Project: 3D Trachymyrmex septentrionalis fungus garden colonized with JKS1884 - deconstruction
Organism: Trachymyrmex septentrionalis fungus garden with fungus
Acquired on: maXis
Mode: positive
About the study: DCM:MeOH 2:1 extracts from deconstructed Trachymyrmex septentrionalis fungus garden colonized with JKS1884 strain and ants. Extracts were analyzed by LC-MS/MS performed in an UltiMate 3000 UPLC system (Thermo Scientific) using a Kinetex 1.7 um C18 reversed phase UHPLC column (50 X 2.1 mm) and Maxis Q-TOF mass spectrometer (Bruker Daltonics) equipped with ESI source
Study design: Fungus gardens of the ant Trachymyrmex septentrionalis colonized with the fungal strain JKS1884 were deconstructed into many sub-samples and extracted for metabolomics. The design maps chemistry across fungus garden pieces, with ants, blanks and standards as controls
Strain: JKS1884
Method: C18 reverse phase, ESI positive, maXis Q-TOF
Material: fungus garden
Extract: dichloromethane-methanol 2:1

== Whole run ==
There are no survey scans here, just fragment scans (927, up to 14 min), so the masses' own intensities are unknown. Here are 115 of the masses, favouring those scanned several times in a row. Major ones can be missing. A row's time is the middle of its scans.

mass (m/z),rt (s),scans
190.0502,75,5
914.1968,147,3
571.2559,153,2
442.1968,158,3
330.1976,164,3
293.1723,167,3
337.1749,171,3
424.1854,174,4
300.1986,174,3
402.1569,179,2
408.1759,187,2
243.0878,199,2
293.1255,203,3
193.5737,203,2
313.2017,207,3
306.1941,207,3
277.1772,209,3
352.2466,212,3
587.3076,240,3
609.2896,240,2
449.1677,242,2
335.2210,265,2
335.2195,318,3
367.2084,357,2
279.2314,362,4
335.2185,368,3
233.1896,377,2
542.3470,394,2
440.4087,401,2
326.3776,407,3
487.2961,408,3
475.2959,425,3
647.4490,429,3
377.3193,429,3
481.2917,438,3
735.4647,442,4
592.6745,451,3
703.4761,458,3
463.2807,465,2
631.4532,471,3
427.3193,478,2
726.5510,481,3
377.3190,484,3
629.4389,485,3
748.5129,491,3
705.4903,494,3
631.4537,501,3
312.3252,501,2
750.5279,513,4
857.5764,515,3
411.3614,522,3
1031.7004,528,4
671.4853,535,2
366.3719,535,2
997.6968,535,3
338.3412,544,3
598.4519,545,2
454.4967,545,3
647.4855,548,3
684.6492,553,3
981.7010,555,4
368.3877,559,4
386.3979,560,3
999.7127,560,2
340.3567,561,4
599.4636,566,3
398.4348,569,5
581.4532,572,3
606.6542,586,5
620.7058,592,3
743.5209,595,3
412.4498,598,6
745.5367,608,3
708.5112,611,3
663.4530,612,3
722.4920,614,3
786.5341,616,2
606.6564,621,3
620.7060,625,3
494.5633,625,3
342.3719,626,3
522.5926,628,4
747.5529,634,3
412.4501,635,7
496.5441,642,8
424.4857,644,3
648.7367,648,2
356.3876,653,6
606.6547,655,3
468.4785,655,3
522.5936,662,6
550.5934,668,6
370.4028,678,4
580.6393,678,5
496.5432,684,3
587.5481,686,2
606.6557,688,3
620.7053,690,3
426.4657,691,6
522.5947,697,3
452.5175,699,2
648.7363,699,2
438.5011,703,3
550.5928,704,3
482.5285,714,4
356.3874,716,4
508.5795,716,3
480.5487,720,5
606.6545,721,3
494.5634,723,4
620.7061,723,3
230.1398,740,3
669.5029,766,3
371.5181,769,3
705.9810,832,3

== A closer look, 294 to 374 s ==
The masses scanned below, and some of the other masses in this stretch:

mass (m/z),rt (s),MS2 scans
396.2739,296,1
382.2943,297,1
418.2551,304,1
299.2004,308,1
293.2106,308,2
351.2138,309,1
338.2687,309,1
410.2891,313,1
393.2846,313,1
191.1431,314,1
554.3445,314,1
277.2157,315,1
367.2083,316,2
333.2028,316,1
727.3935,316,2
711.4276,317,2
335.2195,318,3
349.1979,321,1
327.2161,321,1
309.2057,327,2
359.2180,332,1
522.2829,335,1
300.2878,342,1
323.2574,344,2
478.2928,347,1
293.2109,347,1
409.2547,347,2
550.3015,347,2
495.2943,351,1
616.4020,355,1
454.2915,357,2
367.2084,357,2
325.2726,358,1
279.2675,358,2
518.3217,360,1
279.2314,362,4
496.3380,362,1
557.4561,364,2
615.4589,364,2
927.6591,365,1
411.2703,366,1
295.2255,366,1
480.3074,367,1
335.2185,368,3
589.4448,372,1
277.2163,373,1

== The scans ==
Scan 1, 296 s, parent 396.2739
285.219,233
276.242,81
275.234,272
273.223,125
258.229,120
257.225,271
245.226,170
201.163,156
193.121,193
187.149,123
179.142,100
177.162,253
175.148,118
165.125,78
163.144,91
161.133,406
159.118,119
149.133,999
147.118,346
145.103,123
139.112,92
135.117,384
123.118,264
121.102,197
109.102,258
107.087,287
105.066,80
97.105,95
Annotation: Composition C22H38NO5+; not identified further. (p = 0.97).
Annotated peaks:
273.223 = C19H29O+ loss of C3H9NO4
245.226 = C18H29+ loss of C4H9NO5
201.163 = C15H21+ loss of C7H17NO5
187.149 = C14H19+
175.148 = C13H19+
161.133 = C12H17+
159.118 = C12H15+
149.133 = C11H17+
147.118 = C11H15+
139.112 = C9H15O+
135.117 = C10H15+
123.118 = C9H15+
121.102 = C9H13+
109.102 = C8H13+

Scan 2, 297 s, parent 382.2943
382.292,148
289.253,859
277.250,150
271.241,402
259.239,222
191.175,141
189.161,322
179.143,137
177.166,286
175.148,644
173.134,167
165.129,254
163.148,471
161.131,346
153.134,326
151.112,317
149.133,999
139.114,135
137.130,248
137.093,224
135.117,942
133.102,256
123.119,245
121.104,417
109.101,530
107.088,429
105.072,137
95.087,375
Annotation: Composition C22H40NO4+; not identified further. (p = 0.98).
Annotated peaks:
382.292 = precursor
289.253 = C20H33O+ loss of C2H7NO3
179.143 = C12H19O+
175.148 = C13H19+
173.134 = C13H17+
165.129 = C11H17O+
163.148 = C12H19+
151.112 = C10H15O+
149.133 = C11H17+
135.117 = C10H15+
133.102 = C10H13+
109.101 = C8H13+

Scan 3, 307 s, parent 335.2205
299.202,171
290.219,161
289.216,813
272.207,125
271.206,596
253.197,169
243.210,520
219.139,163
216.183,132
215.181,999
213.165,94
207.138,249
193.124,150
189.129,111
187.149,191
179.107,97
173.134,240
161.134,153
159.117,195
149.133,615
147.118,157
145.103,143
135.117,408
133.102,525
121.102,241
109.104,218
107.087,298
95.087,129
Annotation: Best ion formula, uncertain: C18H32NaO4+. A better scan would help confirm this.

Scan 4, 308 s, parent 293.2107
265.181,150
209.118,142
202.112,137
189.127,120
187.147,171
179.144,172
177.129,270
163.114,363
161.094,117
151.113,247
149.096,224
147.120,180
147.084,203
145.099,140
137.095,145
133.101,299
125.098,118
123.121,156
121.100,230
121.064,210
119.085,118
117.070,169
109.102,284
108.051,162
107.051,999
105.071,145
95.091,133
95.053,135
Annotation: Composition C18H29O3+; not identified further.

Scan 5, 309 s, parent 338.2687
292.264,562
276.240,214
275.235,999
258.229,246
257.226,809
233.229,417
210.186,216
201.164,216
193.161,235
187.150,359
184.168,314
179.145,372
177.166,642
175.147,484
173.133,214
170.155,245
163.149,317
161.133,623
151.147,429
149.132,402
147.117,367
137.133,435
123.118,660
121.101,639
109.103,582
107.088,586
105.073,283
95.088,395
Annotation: Composition C20H36NO3+; not identified further.

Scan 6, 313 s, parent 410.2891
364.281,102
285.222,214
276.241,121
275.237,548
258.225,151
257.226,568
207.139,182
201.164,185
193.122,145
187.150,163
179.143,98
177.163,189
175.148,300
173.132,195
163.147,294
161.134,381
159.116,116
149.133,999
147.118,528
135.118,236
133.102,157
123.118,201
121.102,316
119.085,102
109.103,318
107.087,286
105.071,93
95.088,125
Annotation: Composition C23H40NO5+; not identified further. (p = 1.00).
Annotated peaks:
285.222 = C20H29O+
275.237 = C19H31O+ loss of C4H9NO4
257.226 = C19H29+ loss of C4H11NO5
207.139 = C13H19O2+
201.164 = C15H21+
193.122 = C12H17O2+
179.143 = C12H19O+
177.163 = C13H21+
175.148 = C13H19+
173.132 = C13H17+
161.134 = C12H17+
149.133 = C11H17+
147.118 = C11H15+
135.118 = C10H15+
133.102 = C10H13+
121.102 = C9H13+
119.085 = C9H11+

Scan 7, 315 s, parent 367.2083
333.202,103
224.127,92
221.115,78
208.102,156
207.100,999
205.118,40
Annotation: A weak lead: FA 18:2;O4, C18H32O6, [M+Na]+. (p = 0.53).
Annotated peaks:
221.115 = C11H18NaO3+ loss of C7H14O3
207.100 = C10H16NaO3+ loss of C8H16O3

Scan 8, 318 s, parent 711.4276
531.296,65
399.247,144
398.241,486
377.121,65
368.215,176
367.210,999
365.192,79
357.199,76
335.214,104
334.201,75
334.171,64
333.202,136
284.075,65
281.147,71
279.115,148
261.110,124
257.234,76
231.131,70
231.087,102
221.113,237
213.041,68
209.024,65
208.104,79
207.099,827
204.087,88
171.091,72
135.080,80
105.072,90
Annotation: Appears at about the same time as scan 7, and the two masses fit one molecule, C18H32O6, as [M+Na]+ there and [2M+Na]+ here. That would make the ion C36H64NaO12+.
Annotated peaks:
261.110 = C13H18NaO4+
231.087 = C10H15O6+
213.041 = C9H9O6+
207.099 = C10H16NaO3+
135.080 = C9H11O+

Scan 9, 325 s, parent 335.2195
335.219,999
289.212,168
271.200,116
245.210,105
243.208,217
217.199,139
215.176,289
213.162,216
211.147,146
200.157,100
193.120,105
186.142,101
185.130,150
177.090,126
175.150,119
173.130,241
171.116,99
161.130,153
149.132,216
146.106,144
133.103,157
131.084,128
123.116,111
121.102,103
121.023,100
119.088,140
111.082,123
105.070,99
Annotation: Best ion formula, uncertain: C18H32NaO4+. A better scan would help confirm this. (p = 0.79).
Annotated peaks:
335.219 = precursor
200.157 = C15H20+•
193.120 = C10H18NaO2+ loss of C8H14O2
177.090 = C11H13O2+
149.132 = C11H17+ loss of C7H15NaO4
123.116 = C9H15+
121.102 = C9H13+
111.082 = C7H11O+
105.070 = C8H9+

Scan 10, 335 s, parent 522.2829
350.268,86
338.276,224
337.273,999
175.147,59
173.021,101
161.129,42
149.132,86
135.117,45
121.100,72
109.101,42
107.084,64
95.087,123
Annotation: Composition C24H45NO9P+; not identified further. (p = 0.99).
Annotated peaks:
350.268 = C21H36NO3+ loss of C3H9O6P
337.273 = C21H37O3+ loss of C3H8NO6P
173.021 = C3H10O6P+
149.132 = C11H17+
135.117 = C10H15+
109.101 = C8H13+

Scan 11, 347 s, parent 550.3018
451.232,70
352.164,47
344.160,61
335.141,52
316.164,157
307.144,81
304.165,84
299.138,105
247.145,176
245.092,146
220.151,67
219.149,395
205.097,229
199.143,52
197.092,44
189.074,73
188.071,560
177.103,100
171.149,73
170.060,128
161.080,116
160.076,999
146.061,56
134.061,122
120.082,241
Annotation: Ion C30H40N5O5+, likely [M+H]+ of C30H39N5O5; structure open. (p = 0.81).
Annotated peaks:
352.164 = C15H22N5O5+ loss of C15H18
344.160 = C18H22N3O4+
335.141 = C20H19N2O3+
316.164 = C17H22N3O3+
307.144 = C19H19N2O2+
304.165 = C16H22N3O3+
247.145 = C14H19N2O2+
245.092 = C13H13N2O3+
219.149 = C13H19N2O+
205.097 = C11H13N2O2+
197.092 = C9H13N2O3+
188.071 = C11H10NO2+
177.103 = C10H13N2O+
171.149 = C9H19N2O+
170.060 = C11H8NO+
160.076 = C10H10NO+
146.061 = C9H8NO+
134.061 = C8H8NO+

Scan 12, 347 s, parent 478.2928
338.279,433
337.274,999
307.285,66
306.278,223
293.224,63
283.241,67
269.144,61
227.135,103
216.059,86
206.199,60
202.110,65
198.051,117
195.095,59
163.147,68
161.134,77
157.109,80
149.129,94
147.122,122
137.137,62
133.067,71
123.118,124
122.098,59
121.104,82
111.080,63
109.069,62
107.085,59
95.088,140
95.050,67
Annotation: Composition C23H45NO7P+; not identified further. (p = 0.99).
Annotated peaks:
337.274 = C21H37O3+ loss of C2H8NO4P
306.278 = C20H36NO+ loss of C3H9O6P
293.224 = C15H34O3P+ loss of C8H11NO4
283.241 = C21H31+
163.147 = C12H19+
123.118 = C9H15+
111.080 = C7H11O+
107.085 = C8H11+

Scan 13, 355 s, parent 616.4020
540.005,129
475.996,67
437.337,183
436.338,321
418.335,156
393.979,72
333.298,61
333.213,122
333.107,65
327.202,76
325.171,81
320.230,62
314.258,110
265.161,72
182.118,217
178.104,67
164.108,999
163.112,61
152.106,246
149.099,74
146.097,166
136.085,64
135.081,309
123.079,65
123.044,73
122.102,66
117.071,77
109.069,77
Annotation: By mass alone: 164.108 C10H14NO+, 163.112 C11H15O+, 146.097 C10H12N+.

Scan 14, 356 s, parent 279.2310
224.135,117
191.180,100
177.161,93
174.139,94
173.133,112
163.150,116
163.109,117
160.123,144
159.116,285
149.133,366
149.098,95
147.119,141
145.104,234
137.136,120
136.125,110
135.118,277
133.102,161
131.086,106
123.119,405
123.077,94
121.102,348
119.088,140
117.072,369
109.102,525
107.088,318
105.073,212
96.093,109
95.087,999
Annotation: Composition C18H31O2+; not identified further. Much of the strong signal is not assigned to this ion.

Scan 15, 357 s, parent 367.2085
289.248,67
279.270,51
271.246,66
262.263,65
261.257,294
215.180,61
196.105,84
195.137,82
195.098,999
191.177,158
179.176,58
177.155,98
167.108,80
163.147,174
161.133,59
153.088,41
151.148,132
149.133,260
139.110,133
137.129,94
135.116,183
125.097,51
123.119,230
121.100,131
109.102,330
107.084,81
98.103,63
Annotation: Composition C18H32NaO6+; not identified further.

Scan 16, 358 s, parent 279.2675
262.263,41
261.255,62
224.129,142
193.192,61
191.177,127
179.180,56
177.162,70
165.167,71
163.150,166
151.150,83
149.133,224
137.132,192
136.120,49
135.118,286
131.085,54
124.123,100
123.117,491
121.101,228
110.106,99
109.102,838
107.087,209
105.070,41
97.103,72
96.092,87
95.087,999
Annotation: Ion C19H35O+, likely [M+H]+ of C19H34O; structure open. (p = 0.91).
Annotated peaks:
179.180 = C13H23+ loss of C6H12O
149.133 = C11H17+ loss of C8H18O
137.132 = C10H17+ loss of C9H18O
123.117 = C9H15+ loss of C10H20O
121.101 = C9H13+ loss of C10H22O
109.102 = C8H13+ loss of C11H22O
105.070 = C8H9+
Chance of each structure for C19H34O [M+H]+:
C=C1CCC2C(C)(C)CCCC2(C)C1CCC(C)CO (7%)
2,6,10,14-tetramethylpentadeca-5,9,13-trien-1-ol, CC(C)=CCCC(C)=CCCC(C)=CCCC(C)CO (3%)
not listed (90%)

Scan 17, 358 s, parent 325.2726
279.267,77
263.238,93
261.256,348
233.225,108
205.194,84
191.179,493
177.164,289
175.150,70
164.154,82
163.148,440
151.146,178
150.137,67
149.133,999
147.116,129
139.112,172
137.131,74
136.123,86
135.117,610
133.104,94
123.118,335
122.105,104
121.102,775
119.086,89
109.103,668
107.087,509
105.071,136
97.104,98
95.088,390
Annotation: Ion C20H37O3+, likely [M+H]+ of C20H36O3; structure open. (p = 0.92).
Annotated peaks:
263.238 = C18H31O+ loss of C2H6O2
191.179 = C14H23+ loss of C6H14O3
177.164 = C13H21+ loss of C7H16O3
163.148 = C12H19+ loss of C8H18O3
149.133 = C11H17+ loss of C9H20O3
147.116 = C11H15+
139.112 = C9H15O+ loss of C11H22O2
135.117 = C10H15+ loss of C10H22O3
121.102 = C9H13+
119.086 = C9H11+
105.071 = C8H9+

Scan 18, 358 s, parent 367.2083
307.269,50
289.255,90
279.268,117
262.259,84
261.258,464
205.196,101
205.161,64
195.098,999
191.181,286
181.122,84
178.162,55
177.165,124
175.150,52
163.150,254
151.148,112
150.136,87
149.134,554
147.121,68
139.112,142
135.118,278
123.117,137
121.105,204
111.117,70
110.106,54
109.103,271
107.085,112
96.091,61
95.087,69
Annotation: Composition C18H32NaO6+; not identified further. (p = 0.95).
Annotated peaks:
205.196 = C15H25+ loss of C3H7NaO6
195.098 = C9H16NaO3+ loss of C9H16O3
191.181 = C14H23+ loss of C4H9NaO6
181.122 = C11H17O2+ loss of C7H15NaO4
151.148 = C11H19+
149.134 = C11H17+
139.112 = C9H15O+
135.118 = C10H15+
123.117 = C9H15+
111.117 = C8H15+
107.085 = C8H11+

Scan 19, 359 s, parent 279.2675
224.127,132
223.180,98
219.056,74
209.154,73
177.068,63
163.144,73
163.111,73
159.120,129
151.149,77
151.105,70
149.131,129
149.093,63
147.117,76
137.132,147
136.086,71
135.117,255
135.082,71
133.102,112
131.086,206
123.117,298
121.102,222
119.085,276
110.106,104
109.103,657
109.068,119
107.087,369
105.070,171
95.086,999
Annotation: Composition C19H35O+; not identified further. (p = 0.98).
Annotated peaks:
151.149 = C11H19+ loss of C8H16O
147.117 = C11H15+
137.132 = C10H17+ loss of C9H18O
135.117 = C10H15+ loss of C9H20O
133.102 = C10H13+
123.117 = C9H15+ loss of C10H20O
121.102 = C9H13+ loss of C10H22O
119.085 = C9H11+
107.087 = C8H11+ loss of C11H24O
105.070 = C8H9+
95.086 = C7H11+ loss of C12H24O

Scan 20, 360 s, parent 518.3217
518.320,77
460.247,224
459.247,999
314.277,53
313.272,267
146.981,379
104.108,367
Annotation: Level 3: C24H50NO7P | [M+Na]+ | LPC 16:0 or isomer. Branching and the place of the chain on the backbone are not determined.
Annotated peaks:
518.320 = precursor
459.247 = C21H41NaO7P+ loss of C3H9N
104.108 = C5H14NO+

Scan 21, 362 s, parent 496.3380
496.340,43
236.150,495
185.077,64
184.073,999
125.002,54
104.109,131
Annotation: Comes out with scan 20, and together they fit one molecule, C24H50NO7P, as [M+Na]+ there and [M+H]+ here. That would make the ion C24H51NO7P+.
Annotated peaks:
496.340 = precursor
184.073 = C5H15NO4P+

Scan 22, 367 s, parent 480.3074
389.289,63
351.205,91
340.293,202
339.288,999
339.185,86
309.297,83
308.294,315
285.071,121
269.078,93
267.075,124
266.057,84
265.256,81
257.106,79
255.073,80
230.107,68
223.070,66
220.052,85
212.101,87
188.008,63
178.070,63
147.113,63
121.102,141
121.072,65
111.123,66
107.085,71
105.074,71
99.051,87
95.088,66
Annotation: Composition C23H47NO7P+; not identified further. (p = 0.99). Class: Glycerophospholipids.
Annotated peaks:
339.288 = C21H39O3+ loss of C2H8NO4P
308.294 = C20H38NO+ loss of C3H9O6P
269.078 = C9H18O7P+
121.102 = C9H13+
107.085 = C8H11+

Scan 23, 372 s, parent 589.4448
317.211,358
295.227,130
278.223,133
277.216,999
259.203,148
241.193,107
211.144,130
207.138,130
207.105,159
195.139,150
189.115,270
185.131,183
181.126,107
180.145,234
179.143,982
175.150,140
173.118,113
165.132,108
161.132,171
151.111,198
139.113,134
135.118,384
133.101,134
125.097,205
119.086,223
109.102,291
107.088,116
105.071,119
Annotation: Composition C36H61O6+; not identified further. (p = 0.99).
Annotated peaks:
317.211 = C20H29O3+
295.227 = C18H31O3+
278.223 = C18H30O2+•
277.216 = C18H29O2+
207.138 = C13H19O2+
195.139 = C12H19O2+
179.143 = C12H19O+
173.118 = C9H17O3+
161.132 = C12H17+
151.111 = C10H15O+
135.118 = C10H15+
133.101 = C10H13+
125.097 = C8H13O+
119.086 = C9H11+
109.102 = C8H13+
105.071 = C8H9+

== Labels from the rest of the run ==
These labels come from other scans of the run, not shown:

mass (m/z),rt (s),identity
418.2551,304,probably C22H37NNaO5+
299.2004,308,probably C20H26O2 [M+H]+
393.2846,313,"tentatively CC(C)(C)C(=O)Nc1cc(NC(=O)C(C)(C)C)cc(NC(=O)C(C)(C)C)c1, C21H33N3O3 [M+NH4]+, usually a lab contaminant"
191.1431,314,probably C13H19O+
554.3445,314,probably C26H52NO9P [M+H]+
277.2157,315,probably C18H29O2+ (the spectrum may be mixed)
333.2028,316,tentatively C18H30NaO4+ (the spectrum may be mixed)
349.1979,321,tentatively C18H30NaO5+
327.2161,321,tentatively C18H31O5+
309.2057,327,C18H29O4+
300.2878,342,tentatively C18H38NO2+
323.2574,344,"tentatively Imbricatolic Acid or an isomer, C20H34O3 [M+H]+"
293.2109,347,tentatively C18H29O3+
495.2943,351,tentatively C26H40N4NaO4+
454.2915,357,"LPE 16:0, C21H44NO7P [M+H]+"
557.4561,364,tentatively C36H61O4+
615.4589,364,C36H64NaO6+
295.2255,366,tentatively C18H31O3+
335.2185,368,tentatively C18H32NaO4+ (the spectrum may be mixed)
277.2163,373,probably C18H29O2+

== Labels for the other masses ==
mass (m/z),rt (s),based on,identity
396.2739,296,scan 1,C22H38NO5+
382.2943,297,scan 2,C22H40NO4+
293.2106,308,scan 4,probably C18H29O3+
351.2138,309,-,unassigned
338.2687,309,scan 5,probably C20H36NO3+
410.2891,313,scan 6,C23H40NO5+
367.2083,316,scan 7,"tentatively FA 18:2;O4, C18H32O6 [M+Na]+"
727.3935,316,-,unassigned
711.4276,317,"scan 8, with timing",probably [2M+Na]+ of the molecule that gives 367.2083 (tentatively FA 18:2;O4)
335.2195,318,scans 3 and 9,tentatively C18H32NaO4+
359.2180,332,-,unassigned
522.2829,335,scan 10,C24H45NO9P+
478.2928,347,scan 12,C23H45NO7P+
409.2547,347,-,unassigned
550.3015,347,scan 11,probably C30H39N5O5 [M+H]+
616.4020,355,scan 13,unassigned
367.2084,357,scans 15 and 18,probably C18H32NaO6+
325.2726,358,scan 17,probably C20H36O3 [M+H]+
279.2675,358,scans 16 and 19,probably C19H34O [M+H]+
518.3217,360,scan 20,"tentatively LPC 16:0 or an isomer, C24H50NO7P [M+Na]+"
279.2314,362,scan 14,probably C18H31O2+ (the spectrum may be mixed)
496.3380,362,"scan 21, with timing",probably [M+H]+ of the molecule that gives 518.3217 (tentatively LPC 16:0 or an isomer)
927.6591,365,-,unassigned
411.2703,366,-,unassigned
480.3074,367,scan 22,C23H47NO7P+
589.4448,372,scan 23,C36H61O6+

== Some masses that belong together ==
- At 316 s, 2 masses probably come from one molecule, tentatively FA 18:2;O4 (C18H32O6): 367.2083 [M+Na]+ and 711.4276 [2M+Na]+.
- At 360 s, 2 masses probably come from one molecule, tentatively LPC 16:0 or an isomer (C24H50NO7P): 518.3217 [M+Na]+ and 496.3380 [M+H]+.